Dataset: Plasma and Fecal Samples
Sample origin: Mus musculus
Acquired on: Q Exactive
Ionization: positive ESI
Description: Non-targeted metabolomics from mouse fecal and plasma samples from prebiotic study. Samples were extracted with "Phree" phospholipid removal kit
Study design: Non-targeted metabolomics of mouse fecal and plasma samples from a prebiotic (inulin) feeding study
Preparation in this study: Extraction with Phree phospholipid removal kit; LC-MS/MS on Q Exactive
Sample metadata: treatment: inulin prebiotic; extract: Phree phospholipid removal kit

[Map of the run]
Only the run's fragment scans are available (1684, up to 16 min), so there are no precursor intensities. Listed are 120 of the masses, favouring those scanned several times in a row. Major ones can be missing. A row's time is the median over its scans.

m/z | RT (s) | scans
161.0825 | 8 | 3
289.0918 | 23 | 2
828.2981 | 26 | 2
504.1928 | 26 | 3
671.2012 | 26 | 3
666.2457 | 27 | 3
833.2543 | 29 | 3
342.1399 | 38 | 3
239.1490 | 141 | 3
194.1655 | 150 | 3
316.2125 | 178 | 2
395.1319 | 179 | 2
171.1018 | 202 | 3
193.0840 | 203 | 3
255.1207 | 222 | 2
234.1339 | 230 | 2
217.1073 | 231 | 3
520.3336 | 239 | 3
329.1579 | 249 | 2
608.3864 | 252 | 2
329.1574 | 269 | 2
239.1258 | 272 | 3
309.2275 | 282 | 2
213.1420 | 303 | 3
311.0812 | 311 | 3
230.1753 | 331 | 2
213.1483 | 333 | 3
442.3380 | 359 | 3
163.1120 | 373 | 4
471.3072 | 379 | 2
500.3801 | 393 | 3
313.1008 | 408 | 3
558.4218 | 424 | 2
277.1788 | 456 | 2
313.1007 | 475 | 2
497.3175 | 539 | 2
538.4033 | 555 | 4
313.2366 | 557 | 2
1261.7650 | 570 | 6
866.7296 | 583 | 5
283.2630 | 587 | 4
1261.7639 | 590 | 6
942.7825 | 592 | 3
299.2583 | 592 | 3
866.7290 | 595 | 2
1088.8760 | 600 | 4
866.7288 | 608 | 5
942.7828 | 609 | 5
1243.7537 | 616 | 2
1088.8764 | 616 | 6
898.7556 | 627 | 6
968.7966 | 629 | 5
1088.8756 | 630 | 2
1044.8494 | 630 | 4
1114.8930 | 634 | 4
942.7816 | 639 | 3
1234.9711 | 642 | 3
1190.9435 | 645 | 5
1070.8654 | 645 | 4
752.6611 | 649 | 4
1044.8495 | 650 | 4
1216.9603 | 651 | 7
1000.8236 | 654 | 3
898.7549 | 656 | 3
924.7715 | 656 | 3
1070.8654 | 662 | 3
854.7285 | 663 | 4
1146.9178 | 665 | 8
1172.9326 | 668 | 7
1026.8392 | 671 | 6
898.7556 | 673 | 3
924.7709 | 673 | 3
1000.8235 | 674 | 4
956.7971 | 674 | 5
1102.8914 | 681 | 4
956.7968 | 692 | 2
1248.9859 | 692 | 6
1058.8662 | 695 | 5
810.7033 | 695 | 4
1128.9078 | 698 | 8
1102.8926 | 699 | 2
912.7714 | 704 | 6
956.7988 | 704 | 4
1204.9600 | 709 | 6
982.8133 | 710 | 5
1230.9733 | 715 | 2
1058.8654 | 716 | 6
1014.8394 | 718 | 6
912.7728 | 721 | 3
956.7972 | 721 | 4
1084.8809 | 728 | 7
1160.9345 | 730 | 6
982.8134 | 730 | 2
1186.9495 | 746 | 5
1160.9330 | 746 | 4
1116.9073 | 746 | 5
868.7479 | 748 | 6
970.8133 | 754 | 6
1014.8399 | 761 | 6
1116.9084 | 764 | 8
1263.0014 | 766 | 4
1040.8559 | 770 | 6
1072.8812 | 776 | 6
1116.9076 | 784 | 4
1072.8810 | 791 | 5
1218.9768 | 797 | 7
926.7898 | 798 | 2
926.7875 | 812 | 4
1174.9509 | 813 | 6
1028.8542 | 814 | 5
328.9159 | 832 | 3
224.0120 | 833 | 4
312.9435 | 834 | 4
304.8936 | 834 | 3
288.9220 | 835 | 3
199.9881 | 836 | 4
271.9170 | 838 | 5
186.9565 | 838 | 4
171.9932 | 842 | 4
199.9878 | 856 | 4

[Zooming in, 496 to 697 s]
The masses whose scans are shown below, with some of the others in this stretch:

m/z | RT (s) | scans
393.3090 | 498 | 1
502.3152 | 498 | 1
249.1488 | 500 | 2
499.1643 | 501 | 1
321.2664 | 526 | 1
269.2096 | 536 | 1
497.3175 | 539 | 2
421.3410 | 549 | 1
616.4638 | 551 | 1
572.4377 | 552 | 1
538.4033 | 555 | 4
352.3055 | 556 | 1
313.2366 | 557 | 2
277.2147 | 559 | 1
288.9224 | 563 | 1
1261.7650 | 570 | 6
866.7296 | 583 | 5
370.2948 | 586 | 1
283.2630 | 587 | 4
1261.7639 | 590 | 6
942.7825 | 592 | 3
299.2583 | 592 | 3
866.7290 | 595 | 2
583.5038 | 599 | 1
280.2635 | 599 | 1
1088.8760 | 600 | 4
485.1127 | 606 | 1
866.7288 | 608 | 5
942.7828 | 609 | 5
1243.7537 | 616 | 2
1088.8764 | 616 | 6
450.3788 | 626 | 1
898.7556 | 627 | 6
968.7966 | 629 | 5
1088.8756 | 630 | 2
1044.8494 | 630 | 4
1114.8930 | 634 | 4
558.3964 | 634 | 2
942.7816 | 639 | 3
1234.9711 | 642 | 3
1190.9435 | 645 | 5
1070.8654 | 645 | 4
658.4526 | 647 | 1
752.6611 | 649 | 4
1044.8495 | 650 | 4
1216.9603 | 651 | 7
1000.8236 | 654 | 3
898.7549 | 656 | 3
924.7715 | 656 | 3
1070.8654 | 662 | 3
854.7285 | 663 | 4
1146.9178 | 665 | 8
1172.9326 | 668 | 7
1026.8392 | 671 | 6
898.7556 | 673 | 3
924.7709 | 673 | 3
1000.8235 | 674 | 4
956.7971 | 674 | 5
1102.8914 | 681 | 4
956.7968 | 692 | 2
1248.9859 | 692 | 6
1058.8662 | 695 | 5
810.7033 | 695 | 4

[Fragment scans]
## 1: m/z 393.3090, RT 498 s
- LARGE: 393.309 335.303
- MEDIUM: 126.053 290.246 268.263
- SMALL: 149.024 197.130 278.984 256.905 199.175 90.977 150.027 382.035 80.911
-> Likely Myristamidopropyl betaine, CCCCCCCCCCCCCC(=O)NCCC[N+](C)(C)CC(=O)[O-] or a close isomer (C21H42N2O3, [M+Na]+). Class: Carboxylic acids and derivatives.
Annotated peaks: 126.053 C4H9NNaO2+; 268.263 C17H34NO+; 290.246 C17H33NNaO+; 335.303 C19H40N2NaO+; 393.309 C21H42N2NaO3+ precursor

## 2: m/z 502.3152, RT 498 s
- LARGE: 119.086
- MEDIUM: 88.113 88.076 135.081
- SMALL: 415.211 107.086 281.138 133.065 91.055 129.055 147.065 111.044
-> Fragments with one fitting formula: 135.081 C9H11O+, 119.086 C9H11+, 88.113 C5H14N+, 88.076 C4H10NO+. Formula candidates: C22H49NO9P+, score 0.43.

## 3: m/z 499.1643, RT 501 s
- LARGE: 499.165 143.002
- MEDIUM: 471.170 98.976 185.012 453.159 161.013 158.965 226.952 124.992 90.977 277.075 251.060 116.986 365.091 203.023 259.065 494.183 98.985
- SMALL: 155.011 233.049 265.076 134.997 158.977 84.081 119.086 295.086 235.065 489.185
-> Neutral losses: CO to 471.170, CH2O2 to 453.159. Fragments with one fitting formula: 119.086 C9H11+, 84.081 C5H10N+.

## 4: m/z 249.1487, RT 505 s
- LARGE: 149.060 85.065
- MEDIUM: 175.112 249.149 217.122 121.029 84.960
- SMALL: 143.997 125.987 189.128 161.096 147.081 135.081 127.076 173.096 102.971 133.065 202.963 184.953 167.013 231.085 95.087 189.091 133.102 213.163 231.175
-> [M+H]+ of C15H20O3, probably 1-(4-ethoxyphenyl)-2-(1-methoxycyclobutyl)ethanone, CCOc1ccc(C(=O)CC2(OC)CCC2)cc1.
Annotated peaks: 85.065 C5H9O+ from *C1(OC)CCC1; 121.029 C7H5O2+; 149.060 C9H9O2+ from *C(=O)c1ccc(OCC)cc1; 161.096 C11H13O+; 175.112 C12H15O+; 189.128 C13H17O+; 217.122 C14H17O2+; 249.149 C15H21O3+ precursor
Candidates for C15H20O3 [M+H]+, with the chance of each: 1-(4-ethoxyphenyl)-2-(1-methoxycyclobutyl)ethanone, CCOc1ccc(C(=O)CC2(OC)CCC2)cc1: 73%; something else: 27%

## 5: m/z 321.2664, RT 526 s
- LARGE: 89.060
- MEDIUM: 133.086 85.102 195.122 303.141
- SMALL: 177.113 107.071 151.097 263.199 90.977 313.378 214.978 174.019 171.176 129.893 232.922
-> Fragments with one fitting formula: 107.071 C4H11O3+, 89.060 C4H9O2+.

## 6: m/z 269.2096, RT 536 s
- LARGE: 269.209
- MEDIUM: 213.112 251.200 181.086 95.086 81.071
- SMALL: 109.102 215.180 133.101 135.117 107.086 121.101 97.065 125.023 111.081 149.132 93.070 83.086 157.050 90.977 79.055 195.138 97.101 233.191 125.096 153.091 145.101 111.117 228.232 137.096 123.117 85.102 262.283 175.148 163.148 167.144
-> Neutral losses: H2O to 251.200. Fragments with one fitting formula: 163.148 C12H19+, 149.132 C11H17+, 137.096 C9H13O+, 135.117 C10H15+, 125.096 C8H13O+, 121.101 C9H13+, 111.117 C8H15+, 109.102 C8H13+, 107.086 C8H11+, 97.101 C7H13+, 97.065 C6H9O+, 93.070 C7H9+, 85.102 C6H13+.

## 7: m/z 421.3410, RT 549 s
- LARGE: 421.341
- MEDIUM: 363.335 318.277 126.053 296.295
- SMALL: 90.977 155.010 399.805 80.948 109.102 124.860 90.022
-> Likely pendecamaine, CCCCCCCCCCCCCCCC(=O)NCCC[N+](C)(C)CC(=O)[O-] or a close isomer (C23H46N2O3, [M+Na]+).
Annotated peaks: 109.102 C8H13+; 126.053 C4H9NNaO2+; 296.295 C19H38NO+; 318.277 C19H37NNaO+; 363.335 C21H44N2NaO+; 421.341 C23H46N2NaO3+ precursor

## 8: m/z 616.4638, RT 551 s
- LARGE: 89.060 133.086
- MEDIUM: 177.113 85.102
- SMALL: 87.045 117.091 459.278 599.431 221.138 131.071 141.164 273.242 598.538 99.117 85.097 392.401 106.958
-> Tentatively CCCCCCCCCCOCCOCCOCCOCCOCCOCCOCCOCCOCCOCCO or a related isomer (C30H62O11, [M+NH4]+). Class: Organooxygen compounds.
Annotated peaks: 85.102 C6H13+; 87.045 C4H7O2+; 89.060 C4H9O2+; 117.091 C6H13O2+; 133.086 C6H13O3+; 177.113 C8H17O4+; 221.138 C10H21O5+

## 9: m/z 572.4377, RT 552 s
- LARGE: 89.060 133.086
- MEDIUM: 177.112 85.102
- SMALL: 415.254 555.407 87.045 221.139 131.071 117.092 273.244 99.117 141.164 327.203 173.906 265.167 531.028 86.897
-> Tentatively CCCCCCCCCCOCCOCCOCCOCCOCCOCCOCCOCCOCCO or a related isomer (C28H58O10, [M+NH4]+).
Annotated peaks: 85.102 C6H13+; 87.045 C4H7O2+; 89.060 C4H9O2+; 131.071 C6H11O3+; 133.086 C6H13O3+; 177.112 C8H17O4+; 221.139 C10H21O5+; 415.254 C18H39O10+

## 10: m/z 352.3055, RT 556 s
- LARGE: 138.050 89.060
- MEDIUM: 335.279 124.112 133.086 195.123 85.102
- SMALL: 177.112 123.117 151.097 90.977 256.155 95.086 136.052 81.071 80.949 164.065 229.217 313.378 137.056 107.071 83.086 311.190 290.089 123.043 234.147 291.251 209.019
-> Ion formula probably C18H42NO5+. A better scan would help confirm this.
Annotated peaks: 85.102 C6H13+; 123.117 C9H15+; 151.097 C6H15O4+; 195.123 C8H19O5+; 335.279 C18H39O5+

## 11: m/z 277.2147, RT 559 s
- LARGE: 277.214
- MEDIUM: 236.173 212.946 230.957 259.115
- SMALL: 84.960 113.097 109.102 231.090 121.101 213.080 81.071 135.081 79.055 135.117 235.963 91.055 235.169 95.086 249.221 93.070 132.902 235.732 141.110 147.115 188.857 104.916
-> Neutral losses: CO to 249.221. Fragments with one fitting formula: 135.117 C10H15+, 121.101 C9H13+, 113.097 C7H13O+, 109.102 C8H13+, 95.086 C7H11+, 93.070 C7H9+, 79.055 C6H7+.

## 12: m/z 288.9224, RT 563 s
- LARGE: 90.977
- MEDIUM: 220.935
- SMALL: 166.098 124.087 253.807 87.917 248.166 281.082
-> Reads as inorganic or metal-containing ion.

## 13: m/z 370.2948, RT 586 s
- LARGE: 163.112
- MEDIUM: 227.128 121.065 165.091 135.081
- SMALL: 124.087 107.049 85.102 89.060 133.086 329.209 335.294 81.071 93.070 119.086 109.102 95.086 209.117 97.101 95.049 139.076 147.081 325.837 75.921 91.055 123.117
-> Ion formula probably C21H40NO4+. A better scan would help confirm this.
Annotated peaks: 85.102 C6H13+; 107.049 C7H7O+; 121.065 C8H9O+; 135.081 C9H11O+; 163.112 C11H15O+; 165.091 C10H13O2+; 227.128 C12H19O4+
Candidates for C21H36O4 [M+NH4]+, with the chance of each: CCCCCCC(C)(C)c1ccc(OCCOCCOCCO)cc1: 18%; something else: 82%

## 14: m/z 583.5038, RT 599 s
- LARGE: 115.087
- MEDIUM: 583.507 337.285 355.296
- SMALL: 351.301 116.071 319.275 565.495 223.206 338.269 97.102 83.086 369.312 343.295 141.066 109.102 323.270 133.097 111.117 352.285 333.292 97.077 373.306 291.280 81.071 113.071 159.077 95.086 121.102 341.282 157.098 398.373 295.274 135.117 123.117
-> Ion C34H67N2O5+, likely [M+H]+ of C34H66N2O5; structure open. Class: Carboxylic acids and derivatives.
Annotated peaks: 115.087 C5H11N2O+; 116.071 C5H10NO2+; 223.206 C15H27O+; 319.275 C20H35N2O+; 337.285 C20H37N2O2+; 338.269 C20H36NO3+; 351.301 C21H39N2O2+; 355.296 C20H39N2O3+; 565.495 C34H65N2O4+; 583.507 C34H67N2O5+ precursor
Candidates for C34H66N2O5 [M+H]+, with the chance of each: CCCCCCCCCCCCCC(=O)OC(CCCCCCCCCCCC)CC(=O)NC(CCCN)C(=O)O (in silico): 8%; 5-amino-2-(8-tridecanoyloxyhexadecanoylamino)pentanoic acid, CCCCCCCCCCCCC(=O)OC(CCCCCCCC)CCCCCCC(=O)NC(CCCN)C(=O)O: 4%; 5-amino-2-(9-dodecanoyloxyheptadecanoylamino)pentanoic acid, CCCCCCCCCCCC(=O)OC(CCCCCCCC)CCCCCCCC(=O)NC(CCCN)C(=O)O: 4%; something else: 84%

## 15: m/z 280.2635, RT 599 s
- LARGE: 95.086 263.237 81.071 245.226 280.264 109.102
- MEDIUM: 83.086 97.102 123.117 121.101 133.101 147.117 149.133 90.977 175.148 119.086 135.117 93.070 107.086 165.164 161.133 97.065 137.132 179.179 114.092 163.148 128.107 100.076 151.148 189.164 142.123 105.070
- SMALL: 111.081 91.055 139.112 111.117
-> Probably FA 18:2 amide, C18H33NO, as [M+H]+.
Annotated peaks: 81.071 C6H9+; 83.086 C6H11+; 91.055 C7H7+; 93.070 C7H9+; 95.086 C7H11+; 97.065 C6H9O+; 97.102 C7H13+; 100.076 C5H10NO+; 105.070 C8H9+; 107.086 C8H11+; 109.102 C8H13+; 111.081 C7H11O+; 111.117 C8H15+; 114.092 C6H12NO+; 119.086 C9H11+; 121.101 C9H13+; 123.117 C9H15+; 128.107 C7H14NO+; 133.101 C10H13+; 135.117 C10H15+; 137.132 C10H17+; 139.112 C9H15O+; 142.123 C8H16NO+; 147.117 C11H15+; 149.133 C11H17+; 151.148 C11H19+; 163.148 C12H19+; 165.164 C12H21+; 179.179 C13H23+; 245.226 C18H29+; 263.237 C18H31O+; 280.264 C18H34NO+ precursor

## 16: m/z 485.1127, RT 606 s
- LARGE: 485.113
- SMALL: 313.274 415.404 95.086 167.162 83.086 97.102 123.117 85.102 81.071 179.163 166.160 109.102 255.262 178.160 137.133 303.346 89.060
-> Fragments with one fitting formula: 166.160 C11H20N+, 137.133 C10H17+, 123.117 C9H15+, 109.102 C8H13+, 97.102 C7H13+, 95.086 C7H11+, 89.060 C4H9O2+, 85.102 C6H13+, 83.086 C6H11+.

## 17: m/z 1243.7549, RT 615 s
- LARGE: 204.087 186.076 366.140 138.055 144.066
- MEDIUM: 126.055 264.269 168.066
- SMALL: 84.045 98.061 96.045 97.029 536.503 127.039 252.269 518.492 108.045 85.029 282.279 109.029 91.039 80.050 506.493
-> Tentatively iGb4Cer t18:0/16:1, CCCCCCC=CCCCCCCCC(=O)NC(COC1OC(CO)C(OC2OC(CO)C(O)C(OC3OC(CO)C(O)C(OC4OC(CO)C(O)C(O)C4NC(C)=O)C3O)C2O)C(O)C1O)C(O)C(O)CCCCCCCCCCCCCC or a related isomer (C60H110N2O24, [M+H]+). Class: Sphingolipids.
Annotated peaks: 84.045 C4H6NO+; 96.045 C5H6NO+; 97.029 C5H5O2+; 98.061 C5H8NO+; 126.055 C6H8NO2+; 127.039 C6H7O3+; 138.055 C7H8NO2+; 144.066 C6H10NO3+; 168.066 C8H10NO3+; 186.076 C8H12NO4+; 204.087 C8H14NO5+; 252.269 C17H34N+; 264.269 C18H34N+; 366.140 C14H24NO10+

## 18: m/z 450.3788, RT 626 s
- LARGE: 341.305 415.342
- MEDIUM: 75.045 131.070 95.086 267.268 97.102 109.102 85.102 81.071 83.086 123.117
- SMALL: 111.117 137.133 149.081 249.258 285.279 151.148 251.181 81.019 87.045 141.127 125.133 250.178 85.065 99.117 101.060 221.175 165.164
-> Tentatively 3-(2,3-Dihydroxypropoxy)-2-hydroxypropyl stearate, CCCCCCCCCCCCCCCCCC(=O)OCC(O)COCC(O)CO or a related isomer (C24H48O6, [M+NH4]+). Class: Glycerolipids.
Annotated peaks: 75.045 C3H7O2+; 81.071 C6H9+; 83.086 C6H11+; 85.102 C6H13+; 95.086 C7H11+; 97.102 C7H13+; 109.102 C8H13+; 111.117 C8H15+; 123.117 C9H15+; 131.070 C6H11O3+; 137.133 C10H17+; 341.305 C21H41O3+; 415.342 C24H47O5+

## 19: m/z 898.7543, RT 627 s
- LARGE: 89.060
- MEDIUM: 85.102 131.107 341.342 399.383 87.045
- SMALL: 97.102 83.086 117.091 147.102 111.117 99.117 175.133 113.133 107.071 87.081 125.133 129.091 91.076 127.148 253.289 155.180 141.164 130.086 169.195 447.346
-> Ion formula probably C49H104NO12+.
Annotated peaks: 83.086 C6H11+; 85.102 C6H13+; 87.045 C4H7O2+; 97.102 C7H13+; 99.117 C7H15+; 111.117 C8H15+; 117.091 C6H13O2+; 131.107 C7H15O2+; 147.102 C7H15O3+; 341.342 C22H45O2+; 399.383 C25H51O3+

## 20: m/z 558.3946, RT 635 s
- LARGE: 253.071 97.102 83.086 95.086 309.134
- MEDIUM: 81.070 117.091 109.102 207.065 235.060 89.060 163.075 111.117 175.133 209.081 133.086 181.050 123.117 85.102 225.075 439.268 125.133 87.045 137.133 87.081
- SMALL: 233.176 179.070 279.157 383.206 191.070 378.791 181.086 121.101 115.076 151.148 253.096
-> Fragments with one fitting formula: 151.148 C11H19+, 137.133 C10H17+, 133.086 C6H13O3+, 125.133 C9H17+, 123.117 C9H15+, 121.101 C9H13+, 117.091 C6H13O2+, 115.076 C6H11O2+, 111.117 C8H15+, 109.102 C8H13+, 97.102 C7H13+, 95.086 C7H11+, 89.060 C4H9O2+, 85.102 C6H13+, 83.086 C6H11+, 81.070 C6H9+.

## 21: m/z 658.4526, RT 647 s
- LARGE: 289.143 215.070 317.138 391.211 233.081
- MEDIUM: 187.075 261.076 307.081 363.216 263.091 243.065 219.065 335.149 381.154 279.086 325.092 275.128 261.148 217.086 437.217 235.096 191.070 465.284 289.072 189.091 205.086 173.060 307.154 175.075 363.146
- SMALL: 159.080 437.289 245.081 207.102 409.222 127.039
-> Fragments with one fitting formula: 159.080 C11H11O+, 127.039 C6H7O3+.

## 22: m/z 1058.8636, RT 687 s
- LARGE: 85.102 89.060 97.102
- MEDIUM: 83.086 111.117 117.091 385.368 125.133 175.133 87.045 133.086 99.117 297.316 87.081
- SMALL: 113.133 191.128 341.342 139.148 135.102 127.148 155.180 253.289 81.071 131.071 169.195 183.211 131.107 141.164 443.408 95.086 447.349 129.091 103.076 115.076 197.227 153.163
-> Fragments with one fitting formula: 139.148 C10H19+, 135.102 C6H15O3+, 133.086 C6H13O3+, 127.148 C9H19+, 125.133 C9H17+, 117.091 C6H13O2+, 113.133 C8H17+, 111.117 C8H15+, 99.117 C7H15+, 97.102 C7H13+, 89.060 C4H9O2+, 87.081 C5H11O+, 87.045 C4H7O2+, 85.102 C6H13+, 83.086 C6H11+.

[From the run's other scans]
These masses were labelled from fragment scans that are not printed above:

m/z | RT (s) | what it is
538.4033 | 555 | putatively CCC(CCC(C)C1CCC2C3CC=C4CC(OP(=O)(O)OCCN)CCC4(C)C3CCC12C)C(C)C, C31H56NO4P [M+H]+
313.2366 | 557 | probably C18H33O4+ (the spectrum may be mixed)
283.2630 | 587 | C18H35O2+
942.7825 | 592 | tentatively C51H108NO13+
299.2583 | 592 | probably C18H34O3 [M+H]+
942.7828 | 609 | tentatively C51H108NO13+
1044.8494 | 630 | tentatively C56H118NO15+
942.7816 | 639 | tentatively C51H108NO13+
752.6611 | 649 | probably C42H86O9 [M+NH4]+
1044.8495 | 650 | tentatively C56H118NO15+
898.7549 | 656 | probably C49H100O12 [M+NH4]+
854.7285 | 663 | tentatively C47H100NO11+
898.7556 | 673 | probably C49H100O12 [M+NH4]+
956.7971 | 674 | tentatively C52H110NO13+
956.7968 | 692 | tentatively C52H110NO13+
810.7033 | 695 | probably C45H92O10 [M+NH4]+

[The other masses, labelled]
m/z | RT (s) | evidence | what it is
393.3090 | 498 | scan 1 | likely Myristamidopropyl betaine or an isomer, C21H42N2O3 [M+Na]+, usually a lab contaminant
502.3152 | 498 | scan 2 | unknown
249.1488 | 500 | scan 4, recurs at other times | likely 1-(4-ethoxyphenyl)-2-(1-methoxycyclobutyl)ethanone, C15H20O3 [M+H]+ (perhaps background, or a peak's tail)
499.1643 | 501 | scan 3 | unknown
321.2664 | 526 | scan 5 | unknown
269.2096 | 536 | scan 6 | unknown
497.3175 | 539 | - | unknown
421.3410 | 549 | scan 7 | likely pendecamaine or an isomer, C23H46N2O3 [M+Na]+, usually a lab contaminant
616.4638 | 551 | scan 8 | tentatively CCCCCCCCCCOCCOCCOCCOCCOCCOCCOCCOCCOCCOCCO or an isomer, C30H62O11 [M+NH4]+, usually a lab contaminant
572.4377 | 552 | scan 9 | tentatively CCCCCCCCCCOCCOCCOCCOCCOCCOCCOCCOCCOCCO or an isomer, C28H58O10 [M+NH4]+, usually a lab contaminant
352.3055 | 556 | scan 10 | tentatively C18H42NO5+, in a PEG-type series, so probably a contaminant
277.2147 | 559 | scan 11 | unknown
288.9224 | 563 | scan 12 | probably an inorganic or metal-containing ion
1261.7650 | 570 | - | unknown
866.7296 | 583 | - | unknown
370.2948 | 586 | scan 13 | tentatively C21H40NO4+
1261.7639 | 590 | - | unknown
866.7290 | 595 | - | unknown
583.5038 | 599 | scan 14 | probably C34H66N2O5 [M+H]+
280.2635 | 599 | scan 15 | likely FA 18:2 amide, C18H33NO [M+H]+
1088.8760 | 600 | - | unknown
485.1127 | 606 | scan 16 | unknown
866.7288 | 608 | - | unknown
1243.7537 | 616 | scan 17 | tentatively iGb4Cer t18:0/16:1 or an isomer, C60H110N2O24 [M+H]+
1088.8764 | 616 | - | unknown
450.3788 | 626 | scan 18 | tentatively 3-(2,3-Dihydroxypropoxy)-2-hydroxypropyl stearate or an isomer, C24H48O6 [M+NH4]+, usually a lab contaminant
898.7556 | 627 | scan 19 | tentatively C49H104NO12+
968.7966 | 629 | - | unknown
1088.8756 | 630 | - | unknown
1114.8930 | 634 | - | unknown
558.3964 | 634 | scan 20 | unknown
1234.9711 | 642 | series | likely a PEG-type polymer or detergent, in a series with steps of C2H4O
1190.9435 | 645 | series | likely a PEG-type polymer or detergent, in a series with steps of C2H4O
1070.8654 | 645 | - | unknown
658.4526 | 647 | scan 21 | unknown
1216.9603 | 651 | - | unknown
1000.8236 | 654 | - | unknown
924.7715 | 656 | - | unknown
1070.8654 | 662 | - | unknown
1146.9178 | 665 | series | likely a PEG-type polymer or detergent, in a series with steps of C2H4O
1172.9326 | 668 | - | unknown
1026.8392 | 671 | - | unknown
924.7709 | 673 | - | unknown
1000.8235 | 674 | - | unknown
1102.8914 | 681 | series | likely a PEG-type polymer or detergent, in a series with steps of C2H4O
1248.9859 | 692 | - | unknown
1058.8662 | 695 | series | likely a PEG-type polymer or detergent, in a series with steps of C2H4O